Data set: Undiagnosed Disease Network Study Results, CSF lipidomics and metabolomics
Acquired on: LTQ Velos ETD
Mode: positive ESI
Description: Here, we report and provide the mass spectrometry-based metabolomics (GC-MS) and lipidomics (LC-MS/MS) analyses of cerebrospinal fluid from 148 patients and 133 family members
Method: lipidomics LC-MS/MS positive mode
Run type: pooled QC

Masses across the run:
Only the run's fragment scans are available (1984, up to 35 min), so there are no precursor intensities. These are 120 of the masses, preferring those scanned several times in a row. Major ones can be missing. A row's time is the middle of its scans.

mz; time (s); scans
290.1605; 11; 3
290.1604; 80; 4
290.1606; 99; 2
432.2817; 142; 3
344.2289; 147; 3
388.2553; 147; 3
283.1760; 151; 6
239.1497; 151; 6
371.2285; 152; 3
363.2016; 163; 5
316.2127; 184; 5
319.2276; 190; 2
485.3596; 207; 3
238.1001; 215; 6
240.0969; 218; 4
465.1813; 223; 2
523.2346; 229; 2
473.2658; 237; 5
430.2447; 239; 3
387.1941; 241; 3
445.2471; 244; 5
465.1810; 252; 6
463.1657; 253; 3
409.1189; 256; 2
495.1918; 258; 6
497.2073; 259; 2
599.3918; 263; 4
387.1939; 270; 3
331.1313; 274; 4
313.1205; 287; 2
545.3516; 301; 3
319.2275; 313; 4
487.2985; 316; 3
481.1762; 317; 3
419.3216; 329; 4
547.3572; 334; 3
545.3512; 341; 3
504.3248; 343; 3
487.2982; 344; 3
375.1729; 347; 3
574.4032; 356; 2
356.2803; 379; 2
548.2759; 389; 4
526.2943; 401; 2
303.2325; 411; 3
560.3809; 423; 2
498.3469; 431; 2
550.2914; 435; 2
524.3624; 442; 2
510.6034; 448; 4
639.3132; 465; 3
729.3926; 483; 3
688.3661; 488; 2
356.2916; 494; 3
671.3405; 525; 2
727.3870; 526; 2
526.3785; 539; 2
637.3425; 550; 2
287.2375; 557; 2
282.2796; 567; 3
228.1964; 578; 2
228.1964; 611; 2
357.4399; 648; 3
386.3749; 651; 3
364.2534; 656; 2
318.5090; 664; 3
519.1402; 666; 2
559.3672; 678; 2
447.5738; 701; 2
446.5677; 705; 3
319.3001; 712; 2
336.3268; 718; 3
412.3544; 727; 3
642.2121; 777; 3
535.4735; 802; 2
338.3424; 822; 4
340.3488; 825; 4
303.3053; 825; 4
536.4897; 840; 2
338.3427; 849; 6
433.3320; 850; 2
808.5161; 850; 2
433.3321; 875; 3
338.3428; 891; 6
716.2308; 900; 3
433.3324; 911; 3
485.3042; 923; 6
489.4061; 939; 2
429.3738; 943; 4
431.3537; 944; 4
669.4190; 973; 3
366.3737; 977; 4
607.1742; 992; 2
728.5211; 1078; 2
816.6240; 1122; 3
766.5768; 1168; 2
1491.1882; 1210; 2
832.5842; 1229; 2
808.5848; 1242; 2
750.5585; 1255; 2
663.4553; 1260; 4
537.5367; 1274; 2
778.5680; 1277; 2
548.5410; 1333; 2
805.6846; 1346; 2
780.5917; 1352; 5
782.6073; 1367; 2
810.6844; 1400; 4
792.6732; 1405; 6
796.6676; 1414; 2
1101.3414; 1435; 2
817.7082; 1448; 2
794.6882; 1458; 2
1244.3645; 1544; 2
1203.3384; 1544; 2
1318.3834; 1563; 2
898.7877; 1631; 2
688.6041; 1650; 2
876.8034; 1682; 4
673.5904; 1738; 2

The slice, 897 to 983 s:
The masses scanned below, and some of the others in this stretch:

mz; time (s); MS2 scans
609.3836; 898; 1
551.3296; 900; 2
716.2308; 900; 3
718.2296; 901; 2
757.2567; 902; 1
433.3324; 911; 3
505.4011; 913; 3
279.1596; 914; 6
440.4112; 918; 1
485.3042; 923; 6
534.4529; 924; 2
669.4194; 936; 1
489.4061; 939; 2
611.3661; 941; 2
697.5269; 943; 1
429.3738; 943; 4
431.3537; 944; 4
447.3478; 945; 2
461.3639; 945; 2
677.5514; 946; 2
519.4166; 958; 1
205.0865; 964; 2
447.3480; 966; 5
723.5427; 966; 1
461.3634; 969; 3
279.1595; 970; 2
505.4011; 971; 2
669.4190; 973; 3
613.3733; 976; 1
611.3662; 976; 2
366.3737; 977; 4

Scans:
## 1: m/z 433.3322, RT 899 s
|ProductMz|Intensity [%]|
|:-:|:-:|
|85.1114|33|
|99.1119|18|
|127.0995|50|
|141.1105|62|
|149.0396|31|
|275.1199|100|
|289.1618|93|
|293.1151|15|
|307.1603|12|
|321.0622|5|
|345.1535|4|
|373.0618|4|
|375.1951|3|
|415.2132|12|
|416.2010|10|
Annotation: Tentative composition C27H45O4+. This scan alone may not settle the call. Some main peaks are unassigned, so the spectrum may be mixed.

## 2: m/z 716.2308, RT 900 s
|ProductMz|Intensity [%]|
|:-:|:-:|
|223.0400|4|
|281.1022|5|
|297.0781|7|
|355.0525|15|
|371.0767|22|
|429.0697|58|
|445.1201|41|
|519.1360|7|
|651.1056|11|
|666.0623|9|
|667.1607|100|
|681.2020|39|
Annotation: Reads as siloxane background ion. This scan alone may not settle the call.

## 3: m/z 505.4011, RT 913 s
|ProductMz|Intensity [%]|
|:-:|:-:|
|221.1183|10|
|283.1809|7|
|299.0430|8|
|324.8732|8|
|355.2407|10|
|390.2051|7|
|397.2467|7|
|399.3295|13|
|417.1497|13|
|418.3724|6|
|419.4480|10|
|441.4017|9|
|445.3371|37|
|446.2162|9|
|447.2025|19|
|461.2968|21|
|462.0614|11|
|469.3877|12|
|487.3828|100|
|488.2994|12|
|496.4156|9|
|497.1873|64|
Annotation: Tentative composition C30H53N2O4+. This scan alone may not settle the call. Some main peaks are unassigned, so the spectrum may be mixed.

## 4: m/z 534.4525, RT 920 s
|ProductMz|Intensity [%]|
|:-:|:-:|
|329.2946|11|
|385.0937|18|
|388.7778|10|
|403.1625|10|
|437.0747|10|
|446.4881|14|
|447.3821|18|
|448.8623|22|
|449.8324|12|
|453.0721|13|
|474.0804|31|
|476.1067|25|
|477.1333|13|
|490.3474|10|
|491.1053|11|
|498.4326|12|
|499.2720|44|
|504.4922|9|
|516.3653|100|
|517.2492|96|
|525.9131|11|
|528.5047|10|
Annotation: Tentative composition C33H60NO4+. This scan alone may not settle the call. Some main peaks are unassigned, so the spectrum may be mixed.

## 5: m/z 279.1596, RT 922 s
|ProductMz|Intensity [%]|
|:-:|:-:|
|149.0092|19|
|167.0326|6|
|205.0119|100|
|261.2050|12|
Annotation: Composition C16H23O4+; not identified further. This scan alone may not settle the call. Some main peaks are unassigned, so the spectrum may be mixed.

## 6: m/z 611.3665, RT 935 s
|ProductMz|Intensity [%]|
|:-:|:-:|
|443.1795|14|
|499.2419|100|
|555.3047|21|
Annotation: Tentative composition C40H52O3P+. Likely class: Benzene and substituted derivatives.
Peak assignments: 443.1795 = C28H28O3P+; 499.2419 = C32H36O3P+; 555.3047 = C36H44O3P+ (loss of C4H8)
Ranked candidates for C40H51O3P [M+H]+: CC(C)(C)c1ccc(OP(Oc2ccc(-c3ccccc3)cc2)Oc2ccc(C(C)(C)C)cc2C(C)(C)C)c(C(C)(C)C)c1 (in silico), p=10%; other, p=90%

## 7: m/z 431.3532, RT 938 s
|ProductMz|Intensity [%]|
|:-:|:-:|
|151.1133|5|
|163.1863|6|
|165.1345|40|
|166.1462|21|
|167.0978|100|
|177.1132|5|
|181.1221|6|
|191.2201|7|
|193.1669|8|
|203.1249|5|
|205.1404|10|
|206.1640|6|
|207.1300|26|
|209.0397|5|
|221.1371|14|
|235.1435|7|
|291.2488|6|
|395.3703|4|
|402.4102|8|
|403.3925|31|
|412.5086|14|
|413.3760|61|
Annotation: Composition C28H47O3+; not identified further. This scan alone may not settle the call. Some main peaks are unassigned, so the spectrum may be mixed.

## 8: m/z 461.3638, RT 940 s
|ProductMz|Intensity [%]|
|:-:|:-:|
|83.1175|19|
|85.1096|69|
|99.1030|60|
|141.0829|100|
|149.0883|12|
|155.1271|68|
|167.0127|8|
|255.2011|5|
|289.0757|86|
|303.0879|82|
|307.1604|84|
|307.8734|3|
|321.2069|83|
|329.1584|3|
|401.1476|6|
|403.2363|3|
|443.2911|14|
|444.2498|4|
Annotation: Tentative composition C29H49O4+. This scan alone may not settle the call. Some main peaks are unassigned, so the spectrum may be mixed.

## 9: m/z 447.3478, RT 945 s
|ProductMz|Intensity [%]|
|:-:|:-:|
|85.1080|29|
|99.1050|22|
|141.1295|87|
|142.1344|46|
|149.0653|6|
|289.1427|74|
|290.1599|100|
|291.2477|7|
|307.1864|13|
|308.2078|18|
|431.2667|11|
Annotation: Tentative composition C28H47O4+. This scan alone may not settle the call. Some main peaks are unassigned, so the spectrum may be mixed.

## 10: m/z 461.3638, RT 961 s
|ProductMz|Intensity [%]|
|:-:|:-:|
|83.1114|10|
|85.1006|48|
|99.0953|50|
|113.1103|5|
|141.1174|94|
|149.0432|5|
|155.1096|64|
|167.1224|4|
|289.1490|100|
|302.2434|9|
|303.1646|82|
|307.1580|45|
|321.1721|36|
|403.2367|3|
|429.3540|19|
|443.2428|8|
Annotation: Composition C29H49O4+; not identified further. This scan alone may not settle the call. Some main peaks are unassigned, so the spectrum may be mixed.

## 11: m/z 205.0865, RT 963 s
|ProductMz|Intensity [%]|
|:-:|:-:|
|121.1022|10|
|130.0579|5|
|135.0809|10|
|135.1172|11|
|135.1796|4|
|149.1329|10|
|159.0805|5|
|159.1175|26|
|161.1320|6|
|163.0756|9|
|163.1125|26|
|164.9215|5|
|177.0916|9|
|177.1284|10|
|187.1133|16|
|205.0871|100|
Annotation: Tentative composition C12H13O3+. This scan alone may not settle the call.

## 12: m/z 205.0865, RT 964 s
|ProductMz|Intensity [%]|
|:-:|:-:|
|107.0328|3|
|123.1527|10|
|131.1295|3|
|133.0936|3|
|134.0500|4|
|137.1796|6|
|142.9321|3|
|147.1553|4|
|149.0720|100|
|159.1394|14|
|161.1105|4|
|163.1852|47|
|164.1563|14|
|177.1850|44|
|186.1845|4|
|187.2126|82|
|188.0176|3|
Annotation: Tentative composition C12H13O3+. This scan alone may not settle the call. Some main peaks are unassigned, so the spectrum may be mixed.

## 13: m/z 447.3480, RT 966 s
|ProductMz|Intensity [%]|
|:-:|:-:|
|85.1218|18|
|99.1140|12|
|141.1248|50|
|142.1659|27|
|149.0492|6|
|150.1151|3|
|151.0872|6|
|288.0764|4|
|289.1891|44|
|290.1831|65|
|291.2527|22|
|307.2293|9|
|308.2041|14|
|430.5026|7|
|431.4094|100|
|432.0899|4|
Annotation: Tentative composition C28H47O4+. Some main peaks are unassigned, so the spectrum may be mixed.

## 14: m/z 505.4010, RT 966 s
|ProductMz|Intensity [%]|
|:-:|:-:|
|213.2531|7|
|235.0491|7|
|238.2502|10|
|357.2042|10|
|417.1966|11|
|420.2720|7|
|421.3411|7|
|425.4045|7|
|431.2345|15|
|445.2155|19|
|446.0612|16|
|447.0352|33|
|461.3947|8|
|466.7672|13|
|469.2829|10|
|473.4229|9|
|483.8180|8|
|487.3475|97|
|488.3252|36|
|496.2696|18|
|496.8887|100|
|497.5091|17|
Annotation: Tentative composition C30H53N2O4+. This scan alone may not settle the call.

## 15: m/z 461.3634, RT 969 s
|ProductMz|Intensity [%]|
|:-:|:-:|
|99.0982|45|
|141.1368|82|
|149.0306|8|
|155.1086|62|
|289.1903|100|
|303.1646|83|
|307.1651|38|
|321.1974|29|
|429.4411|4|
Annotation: Composition C29H49O4+; not identified further. This scan alone may not settle the call. Some main peaks are unassigned, so the spectrum may be mixed.

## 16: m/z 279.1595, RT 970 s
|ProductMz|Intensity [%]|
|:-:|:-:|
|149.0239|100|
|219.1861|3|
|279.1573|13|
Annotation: Likely formula C16H22O4 ([M+H]+, ion C16H23O4+). Likely class: Benzene and substituted derivatives. This scan alone may not settle the call.
Peak assignments: 149.0239 = C8H5O3+; 279.1573 = C16H23O4+ precursor
Ranked candidates for C16H22O4 [M+H]+: Dibutyl phthalate, CCCCOC(=O)c1ccccc1C(=O)OCCCC, p=29%; Diisobutyl phthalate, CC(C)COC(=O)c1ccccc1C(=O)OCC(C)C, p=6%; Octyl hydrogen phthalate, CCCCCCCCOC(=O)c1ccccc1C(=O)O, p=5%; other, p=60%

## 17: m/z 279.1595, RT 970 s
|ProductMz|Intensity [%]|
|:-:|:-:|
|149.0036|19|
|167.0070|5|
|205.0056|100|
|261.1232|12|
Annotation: Composition C16H23O4+; not identified further. This scan alone may not settle the call. Some main peaks are unassigned, so the spectrum may be mixed.

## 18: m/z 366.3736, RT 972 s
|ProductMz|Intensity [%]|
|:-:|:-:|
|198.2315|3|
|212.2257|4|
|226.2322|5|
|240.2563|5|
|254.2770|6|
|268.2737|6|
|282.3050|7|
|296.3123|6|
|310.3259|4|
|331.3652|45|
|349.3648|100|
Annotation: Composition C24H48NO+; not identified further. This scan alone may not settle the call. Some main peaks are unassigned, so the spectrum may be mixed.

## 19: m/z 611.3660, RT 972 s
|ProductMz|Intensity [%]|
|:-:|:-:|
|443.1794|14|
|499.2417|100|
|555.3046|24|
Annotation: Tentative composition C40H52O3P+. Likely class: Benzene and substituted derivatives.
Peak assignments: 443.1794 = C28H28O3P+; 499.2417 = C32H36O3P+; 555.3046 = C36H44O3P+ (loss of C4H8)
Ranked candidates for C40H51O3P [M+H]+: CC(C)(C)c1ccc(OP(Oc2ccc(-c3ccccc3)cc2)Oc2ccc(C(C)(C)C)cc2C(C)(C)C)c(C(C)(C)C)c1 (in silico), p=10%; other, p=90%

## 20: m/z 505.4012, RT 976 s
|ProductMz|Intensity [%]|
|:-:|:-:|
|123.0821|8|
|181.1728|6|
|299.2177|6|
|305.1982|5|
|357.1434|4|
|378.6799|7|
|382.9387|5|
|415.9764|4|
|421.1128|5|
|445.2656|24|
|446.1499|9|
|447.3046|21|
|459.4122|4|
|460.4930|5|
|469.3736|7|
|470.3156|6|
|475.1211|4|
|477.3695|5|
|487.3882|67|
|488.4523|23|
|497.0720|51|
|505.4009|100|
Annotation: Tentative composition C30H53N2O4+. This scan alone may not settle the call.

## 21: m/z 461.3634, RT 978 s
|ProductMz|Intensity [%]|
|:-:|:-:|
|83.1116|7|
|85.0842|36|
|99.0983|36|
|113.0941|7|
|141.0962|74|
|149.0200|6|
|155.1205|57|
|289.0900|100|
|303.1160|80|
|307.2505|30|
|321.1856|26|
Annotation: Composition C29H49O4+; not identified further. This scan alone may not settle the call. Some main peaks are unassigned, so the spectrum may be mixed.

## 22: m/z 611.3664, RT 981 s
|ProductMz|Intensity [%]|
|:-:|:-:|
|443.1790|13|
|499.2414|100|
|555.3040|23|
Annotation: Tentative composition C40H52O3P+. Likely class: Benzene and substituted derivatives.
Peak assignments: 443.1790 = C28H28O3P+; 499.2414 = C32H36O3P+; 555.3040 = C36H44O3P+ (loss of C4H8)
Ranked candidates for C40H51O3P [M+H]+: CC(C)(C)c1ccc(OP(Oc2ccc(-c3ccccc3)cc2)Oc2ccc(C(C)(C)C)cc2C(C)(C)C)c(C(C)(C)C)c1 (in silico), p=10%; other, p=90%

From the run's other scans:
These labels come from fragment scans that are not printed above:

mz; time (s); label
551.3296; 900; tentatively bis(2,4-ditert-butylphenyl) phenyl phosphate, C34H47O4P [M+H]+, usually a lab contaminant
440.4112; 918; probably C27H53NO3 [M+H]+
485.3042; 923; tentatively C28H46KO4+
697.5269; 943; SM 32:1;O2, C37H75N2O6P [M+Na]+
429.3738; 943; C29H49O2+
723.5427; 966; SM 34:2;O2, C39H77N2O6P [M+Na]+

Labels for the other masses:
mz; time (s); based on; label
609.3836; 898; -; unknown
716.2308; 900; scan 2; probably a siloxane background ion
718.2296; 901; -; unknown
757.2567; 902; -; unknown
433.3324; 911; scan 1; tentatively C27H45O4+ (the spectrum may be mixed)
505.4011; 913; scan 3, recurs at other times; tentatively C30H53N2O4+ (the spectrum may be mixed) (perhaps background, or a peak's tail)
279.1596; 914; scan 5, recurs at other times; probably C16H23O4+ (the spectrum may be mixed) (perhaps background, or a peak's tail)
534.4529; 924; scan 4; tentatively C33H60NO4+ (the spectrum may be mixed)
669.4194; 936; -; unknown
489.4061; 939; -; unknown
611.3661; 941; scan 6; tentatively C40H52O3P+
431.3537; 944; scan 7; probably C28H47O3+ (the spectrum may be mixed)
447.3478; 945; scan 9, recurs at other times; tentatively C28H47O4+ (the spectrum may be mixed) (perhaps background, or a peak's tail)
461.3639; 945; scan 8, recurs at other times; tentatively C29H49O4+ (the spectrum may be mixed) (perhaps background, or a peak's tail)
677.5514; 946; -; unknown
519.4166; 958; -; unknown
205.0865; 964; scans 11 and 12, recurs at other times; tentatively C12H13O3+ (perhaps background, or a peak's tail)
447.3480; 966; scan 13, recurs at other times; tentatively C28H47O4+ (the spectrum may be mixed) (perhaps background, or a peak's tail)
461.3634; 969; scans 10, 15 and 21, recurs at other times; probably C29H49O4+ (the spectrum may be mixed) (perhaps background, or a peak's tail)
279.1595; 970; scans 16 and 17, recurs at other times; probably C16H22O4 [M+H]+ (perhaps background, or a peak's tail)
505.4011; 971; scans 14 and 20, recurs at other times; tentatively C30H53N2O4+ (perhaps background, or a peak's tail)
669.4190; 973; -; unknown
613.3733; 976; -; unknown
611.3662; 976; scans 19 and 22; tentatively C40H52O3P+
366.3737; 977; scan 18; probably C24H48NO+ (the spectrum may be mixed)